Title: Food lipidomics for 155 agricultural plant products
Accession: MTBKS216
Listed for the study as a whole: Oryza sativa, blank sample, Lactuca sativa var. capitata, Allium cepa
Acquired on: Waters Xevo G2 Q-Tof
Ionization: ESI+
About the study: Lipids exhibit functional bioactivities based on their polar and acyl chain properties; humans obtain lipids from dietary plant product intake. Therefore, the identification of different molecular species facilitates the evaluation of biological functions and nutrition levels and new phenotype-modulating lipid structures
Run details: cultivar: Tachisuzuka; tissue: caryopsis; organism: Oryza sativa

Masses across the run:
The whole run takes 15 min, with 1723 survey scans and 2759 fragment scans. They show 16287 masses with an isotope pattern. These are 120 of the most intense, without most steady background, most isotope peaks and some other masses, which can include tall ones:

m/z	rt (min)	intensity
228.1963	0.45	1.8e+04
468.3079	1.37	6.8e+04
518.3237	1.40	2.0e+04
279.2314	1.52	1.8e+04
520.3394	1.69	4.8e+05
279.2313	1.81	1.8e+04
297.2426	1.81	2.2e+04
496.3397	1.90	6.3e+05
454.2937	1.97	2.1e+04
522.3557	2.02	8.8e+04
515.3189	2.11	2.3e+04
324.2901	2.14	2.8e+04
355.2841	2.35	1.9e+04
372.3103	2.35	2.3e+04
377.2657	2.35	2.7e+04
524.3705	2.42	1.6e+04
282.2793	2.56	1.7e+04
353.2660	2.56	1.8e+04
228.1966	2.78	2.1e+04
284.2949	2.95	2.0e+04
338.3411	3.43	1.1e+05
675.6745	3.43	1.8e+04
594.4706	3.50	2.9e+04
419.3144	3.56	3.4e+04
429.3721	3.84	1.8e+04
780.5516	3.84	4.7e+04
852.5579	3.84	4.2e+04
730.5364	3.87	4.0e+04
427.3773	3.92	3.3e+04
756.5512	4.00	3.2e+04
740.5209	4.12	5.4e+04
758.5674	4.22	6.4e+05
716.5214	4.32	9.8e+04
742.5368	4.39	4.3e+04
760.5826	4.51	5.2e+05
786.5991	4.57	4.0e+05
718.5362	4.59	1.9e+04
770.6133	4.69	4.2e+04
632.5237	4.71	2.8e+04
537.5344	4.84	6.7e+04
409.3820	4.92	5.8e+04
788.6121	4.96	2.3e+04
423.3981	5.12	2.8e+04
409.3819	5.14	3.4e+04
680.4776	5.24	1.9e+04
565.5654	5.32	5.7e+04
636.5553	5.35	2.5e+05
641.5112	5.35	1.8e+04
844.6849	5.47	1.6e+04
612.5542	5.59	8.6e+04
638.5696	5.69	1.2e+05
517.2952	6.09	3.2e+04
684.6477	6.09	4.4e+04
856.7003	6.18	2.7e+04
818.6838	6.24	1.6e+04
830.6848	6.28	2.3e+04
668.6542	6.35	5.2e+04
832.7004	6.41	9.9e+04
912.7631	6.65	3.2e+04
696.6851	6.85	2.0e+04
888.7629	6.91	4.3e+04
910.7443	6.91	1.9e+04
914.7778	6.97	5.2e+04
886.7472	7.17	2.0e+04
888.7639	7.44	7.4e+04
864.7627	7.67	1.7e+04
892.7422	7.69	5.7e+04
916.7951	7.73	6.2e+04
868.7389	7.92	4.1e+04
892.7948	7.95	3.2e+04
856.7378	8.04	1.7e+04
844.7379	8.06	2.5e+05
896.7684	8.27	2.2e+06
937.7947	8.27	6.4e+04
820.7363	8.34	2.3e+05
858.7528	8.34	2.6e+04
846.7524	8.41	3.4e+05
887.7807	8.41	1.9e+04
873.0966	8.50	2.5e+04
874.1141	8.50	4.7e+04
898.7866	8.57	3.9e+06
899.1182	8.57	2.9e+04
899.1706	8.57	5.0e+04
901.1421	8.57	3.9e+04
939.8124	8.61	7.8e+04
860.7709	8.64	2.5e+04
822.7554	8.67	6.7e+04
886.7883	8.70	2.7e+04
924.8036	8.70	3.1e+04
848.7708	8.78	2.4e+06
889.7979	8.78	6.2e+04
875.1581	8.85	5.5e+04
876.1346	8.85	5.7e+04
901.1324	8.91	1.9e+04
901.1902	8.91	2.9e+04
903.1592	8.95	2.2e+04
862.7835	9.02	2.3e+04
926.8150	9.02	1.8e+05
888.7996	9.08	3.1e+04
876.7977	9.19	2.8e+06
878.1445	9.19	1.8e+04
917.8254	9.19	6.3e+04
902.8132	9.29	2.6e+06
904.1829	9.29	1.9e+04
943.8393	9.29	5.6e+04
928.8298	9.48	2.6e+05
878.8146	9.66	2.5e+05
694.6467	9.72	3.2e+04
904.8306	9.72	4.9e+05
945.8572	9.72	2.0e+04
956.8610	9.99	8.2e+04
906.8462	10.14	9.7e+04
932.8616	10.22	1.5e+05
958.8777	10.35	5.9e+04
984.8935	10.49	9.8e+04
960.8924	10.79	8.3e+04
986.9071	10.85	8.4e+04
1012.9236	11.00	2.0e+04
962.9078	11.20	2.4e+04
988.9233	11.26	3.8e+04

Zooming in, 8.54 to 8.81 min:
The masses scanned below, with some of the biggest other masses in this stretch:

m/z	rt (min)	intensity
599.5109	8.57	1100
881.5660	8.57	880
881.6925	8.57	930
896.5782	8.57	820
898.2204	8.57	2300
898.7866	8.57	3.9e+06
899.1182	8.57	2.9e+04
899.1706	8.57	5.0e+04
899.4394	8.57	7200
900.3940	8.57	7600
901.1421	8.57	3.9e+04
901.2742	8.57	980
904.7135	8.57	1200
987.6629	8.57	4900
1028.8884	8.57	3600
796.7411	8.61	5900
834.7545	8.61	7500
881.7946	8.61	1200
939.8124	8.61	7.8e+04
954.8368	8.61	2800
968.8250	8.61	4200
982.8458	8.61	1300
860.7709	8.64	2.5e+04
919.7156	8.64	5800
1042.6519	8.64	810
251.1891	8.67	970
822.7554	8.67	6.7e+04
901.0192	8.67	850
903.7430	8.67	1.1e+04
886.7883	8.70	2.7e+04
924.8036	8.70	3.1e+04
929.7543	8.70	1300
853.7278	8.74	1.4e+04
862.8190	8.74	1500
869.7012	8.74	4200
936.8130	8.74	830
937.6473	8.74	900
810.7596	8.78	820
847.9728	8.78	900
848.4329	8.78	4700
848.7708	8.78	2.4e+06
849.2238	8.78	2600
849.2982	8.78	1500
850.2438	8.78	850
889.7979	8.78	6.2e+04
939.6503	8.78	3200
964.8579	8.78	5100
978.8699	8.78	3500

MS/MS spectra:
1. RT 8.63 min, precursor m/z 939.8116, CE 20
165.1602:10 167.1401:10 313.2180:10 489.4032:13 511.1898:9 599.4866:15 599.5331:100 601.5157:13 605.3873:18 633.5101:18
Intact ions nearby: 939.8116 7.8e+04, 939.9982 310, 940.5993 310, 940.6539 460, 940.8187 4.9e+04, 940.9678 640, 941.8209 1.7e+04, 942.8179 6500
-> The ion is C59H107N2O6+. This ion alone may not settle the call.
Peaks:
  633.5101 C39H69O6+
  599.5331 C35H71N2O5+
  489.4032 C30H53N2O3+
  313.2180 C21H29O2+

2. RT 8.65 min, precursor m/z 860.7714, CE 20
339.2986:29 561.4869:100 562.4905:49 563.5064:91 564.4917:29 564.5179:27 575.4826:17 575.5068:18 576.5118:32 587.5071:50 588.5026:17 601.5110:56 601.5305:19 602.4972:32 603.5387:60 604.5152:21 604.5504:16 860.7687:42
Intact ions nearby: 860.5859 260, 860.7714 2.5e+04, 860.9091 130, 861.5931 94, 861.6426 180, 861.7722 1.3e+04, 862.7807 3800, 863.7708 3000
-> triacylglycerol; TG 51:3; C54H98O6; [M+NH4]+.
Peaks:
  860.7687 C54H102NO6+ precursor
  604.5504 C35H74NO6+
  587.5071 C38H67O4+
  576.5118 C37H68O4+•
  575.5068 C37H67O4+
  563.5064 C36H67O4+
  561.4869 C36H65O4+

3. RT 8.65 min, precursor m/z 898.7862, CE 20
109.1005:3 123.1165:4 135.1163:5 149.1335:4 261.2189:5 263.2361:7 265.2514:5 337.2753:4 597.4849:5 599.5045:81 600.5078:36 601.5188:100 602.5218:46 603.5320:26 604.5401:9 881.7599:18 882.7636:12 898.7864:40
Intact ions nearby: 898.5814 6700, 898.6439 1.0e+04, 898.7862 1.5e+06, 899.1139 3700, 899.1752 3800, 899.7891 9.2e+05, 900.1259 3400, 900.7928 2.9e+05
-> Lipid: TG 54:5 (C57H100O6, [M+NH4]+).
Peaks:
  898.7864 C57H104NO6+ precursor
  882.7636 C57H102O6+•
  881.7599 C57H101O6+ (loss of NH3)
  603.5320 C39H71O4+
  601.5188 C39H69O4+
  599.5045 C39H67O4+
  597.4849 C39H65O4+
  265.2514 C18H33O+
  263.2361 C18H31O+
  135.1163 C10H15+

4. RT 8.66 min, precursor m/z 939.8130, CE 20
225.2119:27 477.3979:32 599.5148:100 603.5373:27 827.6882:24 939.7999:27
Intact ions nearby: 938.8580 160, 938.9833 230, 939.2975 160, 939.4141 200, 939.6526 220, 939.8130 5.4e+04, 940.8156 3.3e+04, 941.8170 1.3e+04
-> The ion is C59H107N2O6+. This ion alone may not settle the call.
Peaks:
  827.6882 C51H91N2O6+
  599.5148 C38H67N2O3+
  477.3979 C33H51NO+•

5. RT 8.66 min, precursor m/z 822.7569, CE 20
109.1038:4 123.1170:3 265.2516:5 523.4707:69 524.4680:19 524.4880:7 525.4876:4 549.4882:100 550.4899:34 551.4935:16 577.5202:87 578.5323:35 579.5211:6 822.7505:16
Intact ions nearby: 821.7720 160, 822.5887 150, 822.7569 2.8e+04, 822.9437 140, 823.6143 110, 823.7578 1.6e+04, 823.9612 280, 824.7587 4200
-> [M+NH4]+ of TG 48:1, C51H96O6 (rule-based lipid annotation). Only the total of carbons and double bonds is known.
Peaks:
  822.7505 C51H100NO6+ precursor
  577.5202 C37H69O4+
  549.4882 C35H65O4+
  525.4876 C33H65O4+
  524.4680 C32H62NO4+
  523.4707 C33H63O4+
  265.2516 C18H33O+

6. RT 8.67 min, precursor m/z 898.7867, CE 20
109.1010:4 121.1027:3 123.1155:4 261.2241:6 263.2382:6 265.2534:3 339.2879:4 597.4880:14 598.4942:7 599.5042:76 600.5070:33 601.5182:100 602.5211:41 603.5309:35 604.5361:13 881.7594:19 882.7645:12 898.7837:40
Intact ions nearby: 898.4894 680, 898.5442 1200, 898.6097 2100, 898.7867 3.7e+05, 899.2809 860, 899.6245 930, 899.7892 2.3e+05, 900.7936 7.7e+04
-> Lipid: TG 54:5 (C57H100O6, [M+NH4]+).
Peaks:
  898.7837 C57H104NO6+ precursor
  882.7645 C57H102O6+•
  881.7594 C57H101O6+ (loss of NH3)
  601.5182 C39H69O4+
  599.5042 C39H67O4+
  597.4880 C39H65O4+
  339.2879 C21H39O3+
  263.2382 C18H31O+
  109.1010 C8H13+

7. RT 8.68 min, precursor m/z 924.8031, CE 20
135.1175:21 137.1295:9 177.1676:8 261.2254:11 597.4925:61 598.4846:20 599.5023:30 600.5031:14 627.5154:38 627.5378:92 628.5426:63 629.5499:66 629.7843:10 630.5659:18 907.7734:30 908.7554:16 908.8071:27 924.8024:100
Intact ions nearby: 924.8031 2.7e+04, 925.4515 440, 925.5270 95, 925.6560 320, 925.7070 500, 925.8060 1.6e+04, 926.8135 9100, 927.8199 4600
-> The ion is C59H106NO6+. Class: Glycerolipids.
Peaks:
  924.8024 C59H106NO6+ precursor
  907.7734 C59H103O6+ (loss of NH3)
  630.5659 C37H76NO6+
  629.5499 C41H73O4+
  628.5426 C41H72O4+•
  627.5378 C41H71O4+
  599.5023 C39H67O4+
  598.4846 C38H64NO4+
  135.1175 C10H15+

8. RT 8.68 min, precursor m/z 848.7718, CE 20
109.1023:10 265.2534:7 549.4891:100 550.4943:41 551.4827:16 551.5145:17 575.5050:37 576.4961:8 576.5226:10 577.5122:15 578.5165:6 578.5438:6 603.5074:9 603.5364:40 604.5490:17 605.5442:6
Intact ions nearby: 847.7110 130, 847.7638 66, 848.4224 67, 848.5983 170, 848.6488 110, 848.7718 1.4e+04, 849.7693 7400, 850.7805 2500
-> Lipid: TG 50:2 (C53H98O6, [M+NH4]+).
Peaks:
  604.5490 C35H74NO6+
  603.5364 C39H71O4+
  576.5226 C33H70NO6+
  576.4961 C36H66NO4+
  575.5050 C37H67O4+
  549.4891 C35H65O4+
  265.2534 C18H33O+

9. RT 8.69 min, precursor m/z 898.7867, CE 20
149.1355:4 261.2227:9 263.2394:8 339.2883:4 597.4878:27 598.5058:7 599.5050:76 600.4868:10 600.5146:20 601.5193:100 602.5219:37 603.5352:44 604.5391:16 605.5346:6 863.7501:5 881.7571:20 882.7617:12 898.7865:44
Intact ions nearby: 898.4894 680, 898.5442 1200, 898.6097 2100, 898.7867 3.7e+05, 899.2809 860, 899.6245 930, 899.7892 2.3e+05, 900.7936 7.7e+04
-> [M+NH4]+ of TG 54:5, C57H100O6 (rule-based lipid annotation).
Peaks:
  898.7865 C57H104NO6+ precursor
  881.7571 C57H101O6+ (loss of NH3)
  863.7501 C57H99O5+ (loss of H2O + NH3)
  603.5352 C39H71O4+
  601.5193 C39H69O4+
  600.5146 C39H68O4+•
  599.5050 C39H67O4+
  598.5058 C35H68NO6+
  597.4878 C39H65O4+
  339.2883 C21H39O3+
  261.2227 C18H29O+

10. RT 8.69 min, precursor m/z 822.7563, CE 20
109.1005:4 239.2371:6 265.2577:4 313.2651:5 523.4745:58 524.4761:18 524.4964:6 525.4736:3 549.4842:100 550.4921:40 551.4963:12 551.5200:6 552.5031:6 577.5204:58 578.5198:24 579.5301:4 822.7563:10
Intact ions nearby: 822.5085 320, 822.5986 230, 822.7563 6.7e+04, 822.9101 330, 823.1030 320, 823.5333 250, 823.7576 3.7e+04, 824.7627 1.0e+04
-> triacylglycerol; TG 48:1; C51H96O6; [M+NH4]+.
Peaks:
  822.7563 C51H100NO6+ precursor
  577.5204 C37H69O4+
  523.4745 C33H63O4+
  239.2371 C16H31O+
  109.1005 C8H13+

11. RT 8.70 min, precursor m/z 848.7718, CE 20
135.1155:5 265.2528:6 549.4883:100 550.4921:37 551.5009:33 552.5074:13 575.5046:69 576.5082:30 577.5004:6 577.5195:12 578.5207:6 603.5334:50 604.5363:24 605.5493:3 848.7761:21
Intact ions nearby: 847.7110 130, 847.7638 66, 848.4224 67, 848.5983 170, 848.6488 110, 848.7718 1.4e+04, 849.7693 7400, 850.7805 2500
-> Lipid: TG 50:2 (C53H98O6, [M+NH4]+).
Peaks:
  848.7761 C53H102NO6+ precursor
  603.5334 C39H71O4+
  577.5195 C37H69O4+
  575.5046 C37H67O4+
  551.5009 C35H67O4+
  549.4883 C35H65O4+
  265.2528 C18H33O+

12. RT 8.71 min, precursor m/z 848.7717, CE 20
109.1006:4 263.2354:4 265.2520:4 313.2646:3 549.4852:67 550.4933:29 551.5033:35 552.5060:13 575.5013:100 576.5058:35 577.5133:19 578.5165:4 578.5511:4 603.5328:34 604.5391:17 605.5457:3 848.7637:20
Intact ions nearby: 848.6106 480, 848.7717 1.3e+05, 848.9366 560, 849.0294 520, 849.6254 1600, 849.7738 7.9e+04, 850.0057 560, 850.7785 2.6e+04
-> triacylglycerol; TG 50:2; C53H98O6; [M+NH4]+.
Peaks:
  848.7637 C53H102NO6+ precursor
  603.5328 C39H71O4+
  575.5013 C37H67O4+
  551.5033 C35H67O4+
  549.4852 C35H65O4+
  263.2354 C18H31O+

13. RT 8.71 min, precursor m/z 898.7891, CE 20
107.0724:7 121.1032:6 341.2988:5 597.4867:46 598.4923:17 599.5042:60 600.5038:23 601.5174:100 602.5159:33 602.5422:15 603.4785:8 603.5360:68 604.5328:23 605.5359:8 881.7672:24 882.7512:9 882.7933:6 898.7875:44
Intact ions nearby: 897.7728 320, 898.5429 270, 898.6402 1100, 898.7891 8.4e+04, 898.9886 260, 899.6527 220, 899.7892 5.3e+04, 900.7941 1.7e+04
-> The ion is C57H104NO6+.
Peaks:
  898.7875 C57H104NO6+ precursor
  882.7512 C56H100NO6+ (loss of CH4)
  604.5328 C38H70NO4+
  603.5360 C39H71O4+
  602.5159 C38H68NO4+
  601.5174 C39H69O4+
  599.5042 C39H67O4+
  597.4867 C39H65O4+

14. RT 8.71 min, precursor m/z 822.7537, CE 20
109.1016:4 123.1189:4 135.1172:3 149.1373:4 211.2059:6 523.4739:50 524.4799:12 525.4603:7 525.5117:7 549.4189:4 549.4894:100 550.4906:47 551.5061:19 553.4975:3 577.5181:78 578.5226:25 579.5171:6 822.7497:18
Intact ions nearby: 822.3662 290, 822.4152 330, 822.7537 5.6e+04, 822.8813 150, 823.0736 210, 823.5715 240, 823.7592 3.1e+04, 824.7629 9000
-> Level 3: TG 48:1 | C51H96O6 | [M+NH4]+. Sum composition; the individual chains are not resolved.
Peaks:
  822.7497 C51H100NO6+ precursor
  577.5181 C37H69O4+
  551.5061 C35H67O4+
  549.4894 C35H65O4+
  523.4739 C33H63O4+
  211.2059 C14H27O+
  109.1016 C8H13+

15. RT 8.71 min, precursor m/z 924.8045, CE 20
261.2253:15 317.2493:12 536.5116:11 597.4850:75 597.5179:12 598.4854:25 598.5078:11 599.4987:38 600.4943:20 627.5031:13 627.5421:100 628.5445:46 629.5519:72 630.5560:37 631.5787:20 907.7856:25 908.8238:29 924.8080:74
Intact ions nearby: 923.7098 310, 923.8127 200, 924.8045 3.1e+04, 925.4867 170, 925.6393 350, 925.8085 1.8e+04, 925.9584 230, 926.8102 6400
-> The ion is C59H106NO6+.
Peaks:
  924.8080 C59H106NO6+ precursor
  631.5787 C45H75O+
  630.5560 C41H74O4+•
  629.5519 C41H73O4+
  598.5078 C35H68NO6+
  598.4854 C38H64NO4+
  597.4850 C39H65O4+
  317.2493 C21H33O2+

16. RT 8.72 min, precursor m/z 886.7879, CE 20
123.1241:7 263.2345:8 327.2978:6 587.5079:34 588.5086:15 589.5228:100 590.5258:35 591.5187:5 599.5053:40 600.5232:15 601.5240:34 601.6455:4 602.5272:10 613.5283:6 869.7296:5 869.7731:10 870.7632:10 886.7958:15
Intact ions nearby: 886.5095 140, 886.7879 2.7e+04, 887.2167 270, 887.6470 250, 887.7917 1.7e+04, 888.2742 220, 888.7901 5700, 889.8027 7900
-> The ion is C56H104NO6+.
Peaks:
  886.7958 C56H104NO6+ precursor
  600.5232 C35H70NO6+
  599.5053 C39H67O4+
  589.5228 C38H69O4+

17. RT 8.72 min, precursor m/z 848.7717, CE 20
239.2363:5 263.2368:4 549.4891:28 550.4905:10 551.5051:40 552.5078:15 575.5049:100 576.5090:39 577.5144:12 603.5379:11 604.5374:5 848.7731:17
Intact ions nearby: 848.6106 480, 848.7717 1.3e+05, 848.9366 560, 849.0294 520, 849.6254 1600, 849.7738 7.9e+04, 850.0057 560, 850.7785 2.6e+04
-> triacylglycerol; TG 50:2; C53H98O6; [M+NH4]+. Only the total of carbons and double bonds is known.
Peaks:
  848.7731 C53H102NO6+ precursor
  603.5379 C39H71O4+
  575.5049 C37H67O4+
  551.5051 C35H67O4+
  549.4891 C35H65O4+
  263.2368 C18H31O+
  239.2363 C16H31O+

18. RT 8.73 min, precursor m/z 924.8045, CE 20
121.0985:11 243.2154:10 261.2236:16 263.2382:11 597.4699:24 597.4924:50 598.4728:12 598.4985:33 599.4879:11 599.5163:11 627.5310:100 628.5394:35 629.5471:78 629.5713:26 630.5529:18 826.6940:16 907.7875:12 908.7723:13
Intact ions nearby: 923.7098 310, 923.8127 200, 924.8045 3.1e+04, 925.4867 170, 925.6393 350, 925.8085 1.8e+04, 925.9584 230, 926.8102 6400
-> Lipid: TG 56:6 (C59H102O6, [M+NH4]+).
Peaks:
  908.7723 C58H102NO6+ (loss of CH4)
  826.6940 C52H92NO6+ (loss of C7H14)
  629.5713 C38H77O6+
  629.5471 C41H73O4+
  628.5394 C41H72O4+•
  627.5310 C41H71O4+
  599.4879 C38H65NO4+•
  598.4985 C39H66O4+•
  263.2382 C18H31O+

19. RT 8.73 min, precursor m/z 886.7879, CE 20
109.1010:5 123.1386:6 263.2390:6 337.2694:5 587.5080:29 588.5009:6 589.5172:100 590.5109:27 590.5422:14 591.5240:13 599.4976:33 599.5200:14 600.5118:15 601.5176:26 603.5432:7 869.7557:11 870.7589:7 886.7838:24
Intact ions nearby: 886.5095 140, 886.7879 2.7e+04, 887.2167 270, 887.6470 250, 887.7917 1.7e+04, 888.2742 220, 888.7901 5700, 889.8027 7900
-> The ion is C56H104NO6+. Class: Glycerolipids.
Peaks:
  886.7838 C56H104NO6+ precursor
  870.7589 C55H100NO6+ (loss of CH4)
  869.7557 C56H101O6+ (loss of NH3)
  601.5176 C39H69O4+
  600.5118 C39H68O4+•
  590.5109 C37H68NO4+
  589.5172 C38H69O4+
  588.5009 C37H66NO4+
  109.1010 C8H13+

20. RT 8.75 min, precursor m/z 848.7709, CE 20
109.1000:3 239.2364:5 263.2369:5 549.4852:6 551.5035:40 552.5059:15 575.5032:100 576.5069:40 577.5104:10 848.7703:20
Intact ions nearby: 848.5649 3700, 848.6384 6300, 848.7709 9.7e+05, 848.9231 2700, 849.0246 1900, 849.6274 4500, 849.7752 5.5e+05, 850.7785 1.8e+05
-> Level 3: TG 50:2 | C53H98O6 | [M+NH4]+. Sum composition; the individual chains are not resolved.
Peaks:
  848.7703 C53H102NO6+ precursor
  575.5032 C37H67O4+
  551.5035 C35H67O4+
  549.4852 C35H65O4+
  263.2369 C18H31O+
  239.2364 C16H31O+

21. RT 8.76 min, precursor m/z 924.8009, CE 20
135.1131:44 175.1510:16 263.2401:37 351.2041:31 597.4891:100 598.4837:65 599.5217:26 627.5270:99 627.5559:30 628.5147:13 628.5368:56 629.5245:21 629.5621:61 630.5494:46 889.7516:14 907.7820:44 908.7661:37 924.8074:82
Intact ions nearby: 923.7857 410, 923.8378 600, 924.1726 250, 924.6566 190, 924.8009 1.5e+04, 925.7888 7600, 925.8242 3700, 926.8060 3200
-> The ion is C59H106NO6+. Class: Glycerolipids.
Peaks:
  924.8074 C59H106NO6+ precursor
  908.7661 C58H102NO6+ (loss of CH4)
  630.5494 C40H72NO4+
  627.5559 C38H75O6+
  599.5217 C36H71O6+
  598.4837 C38H64NO4+
  597.4891 C39H65O4+
  351.2041 C19H29NO5+•

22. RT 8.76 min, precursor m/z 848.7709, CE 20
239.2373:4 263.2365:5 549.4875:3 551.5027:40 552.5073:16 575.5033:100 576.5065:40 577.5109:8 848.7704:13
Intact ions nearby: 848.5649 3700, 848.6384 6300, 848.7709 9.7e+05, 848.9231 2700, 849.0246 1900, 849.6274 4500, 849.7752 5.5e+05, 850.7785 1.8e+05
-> Level 3: TG 50:2 | C53H98O6 | [M+NH4]+.
Peaks:
  848.7704 C53H102NO6+ precursor
  575.5033 C37H67O4+
  551.5027 C35H67O4+
  263.2365 C18H31O+
  239.2373 C16H31O+

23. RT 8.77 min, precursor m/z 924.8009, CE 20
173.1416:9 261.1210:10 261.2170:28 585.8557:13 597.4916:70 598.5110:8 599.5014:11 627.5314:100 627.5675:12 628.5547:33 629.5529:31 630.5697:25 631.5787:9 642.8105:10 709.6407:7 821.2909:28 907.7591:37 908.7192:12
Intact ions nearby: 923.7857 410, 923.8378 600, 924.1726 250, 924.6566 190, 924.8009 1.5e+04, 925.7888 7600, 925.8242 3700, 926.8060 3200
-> The ion is C59H106NO6+. Class: Glycerolipids.
Peaks:
  631.5787 C45H75O+
  630.5697 C37H76NO6+
  629.5529 C41H73O4+
  628.5547 C37H74NO6+
  627.5675 C42H75O3+
  627.5314 C41H71O4+
  599.5014 C39H67O4+

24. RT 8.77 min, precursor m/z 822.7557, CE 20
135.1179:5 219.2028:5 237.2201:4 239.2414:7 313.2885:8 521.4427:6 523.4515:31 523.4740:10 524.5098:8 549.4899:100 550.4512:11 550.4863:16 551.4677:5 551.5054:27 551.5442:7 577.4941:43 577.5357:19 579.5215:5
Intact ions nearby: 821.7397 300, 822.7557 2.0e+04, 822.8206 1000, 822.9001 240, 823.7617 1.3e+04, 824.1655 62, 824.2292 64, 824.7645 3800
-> [M+NH4]+ of TG 48:1, C51H96O6 (rule-based lipid annotation).
Peaks:
  551.5054 C35H67O4+
  551.4677 C34H63O5+
  550.4863 C34H64NO4+
  549.4899 C35H65O4+
  523.4740 C33H63O4+
  313.2885 C23H37+
  237.2201 C16H29O+

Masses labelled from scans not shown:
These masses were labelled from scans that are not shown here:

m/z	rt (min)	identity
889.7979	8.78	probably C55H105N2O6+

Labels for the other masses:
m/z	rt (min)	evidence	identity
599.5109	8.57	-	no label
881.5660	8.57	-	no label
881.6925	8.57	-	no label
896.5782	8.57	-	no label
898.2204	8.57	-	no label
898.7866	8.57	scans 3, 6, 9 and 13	TG 54:5, C57H100O6 [M+NH4]+
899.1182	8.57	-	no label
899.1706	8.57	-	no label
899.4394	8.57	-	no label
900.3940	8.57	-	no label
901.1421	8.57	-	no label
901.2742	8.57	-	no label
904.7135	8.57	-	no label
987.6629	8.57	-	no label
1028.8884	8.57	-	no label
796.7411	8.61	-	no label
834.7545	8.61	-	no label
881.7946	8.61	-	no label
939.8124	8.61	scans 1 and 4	probably C59H107N2O6+
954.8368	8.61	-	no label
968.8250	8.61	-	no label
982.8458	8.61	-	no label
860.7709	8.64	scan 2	TG 51:3, C54H98O6 [M+NH4]+
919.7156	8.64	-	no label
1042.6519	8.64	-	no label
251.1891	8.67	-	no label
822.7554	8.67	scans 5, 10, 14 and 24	TG 48:1, C51H96O6 [M+NH4]+
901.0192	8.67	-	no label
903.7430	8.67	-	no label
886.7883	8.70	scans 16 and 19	C56H104NO6+
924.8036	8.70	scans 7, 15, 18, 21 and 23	TG 56:6, C59H102O6 [M+NH4]+
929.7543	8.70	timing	probably [M+Na]+ of the molecule that gives 924.8036 (TG 56:6)
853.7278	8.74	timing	probably [M+Na]+ of the molecule that gives 848.7708 (TG 50:2)
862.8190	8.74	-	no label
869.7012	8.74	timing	probably [M+K]+ of the molecule that gives 848.7708 (TG 50:2)
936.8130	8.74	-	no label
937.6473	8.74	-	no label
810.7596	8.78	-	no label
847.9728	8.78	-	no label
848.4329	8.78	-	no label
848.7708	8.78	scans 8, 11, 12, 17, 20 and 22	TG 50:2, C53H98O6 [M+NH4]+
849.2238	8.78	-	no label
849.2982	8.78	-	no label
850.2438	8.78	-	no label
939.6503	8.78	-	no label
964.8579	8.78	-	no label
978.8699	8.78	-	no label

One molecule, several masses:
- At 8.70 min, 2 masses probably come from one molecule, TG 56:6 (C59H102O6): 924.8036 [M+NH4]+ and 929.7543 [M+Na]+.
- At 8.78 min, 3 masses probably come from one molecule, TG 50:2 (C53H98O6): 848.7708 [M+NH4]+, 853.7278 [M+Na]+ and 869.7012 [M+K]+.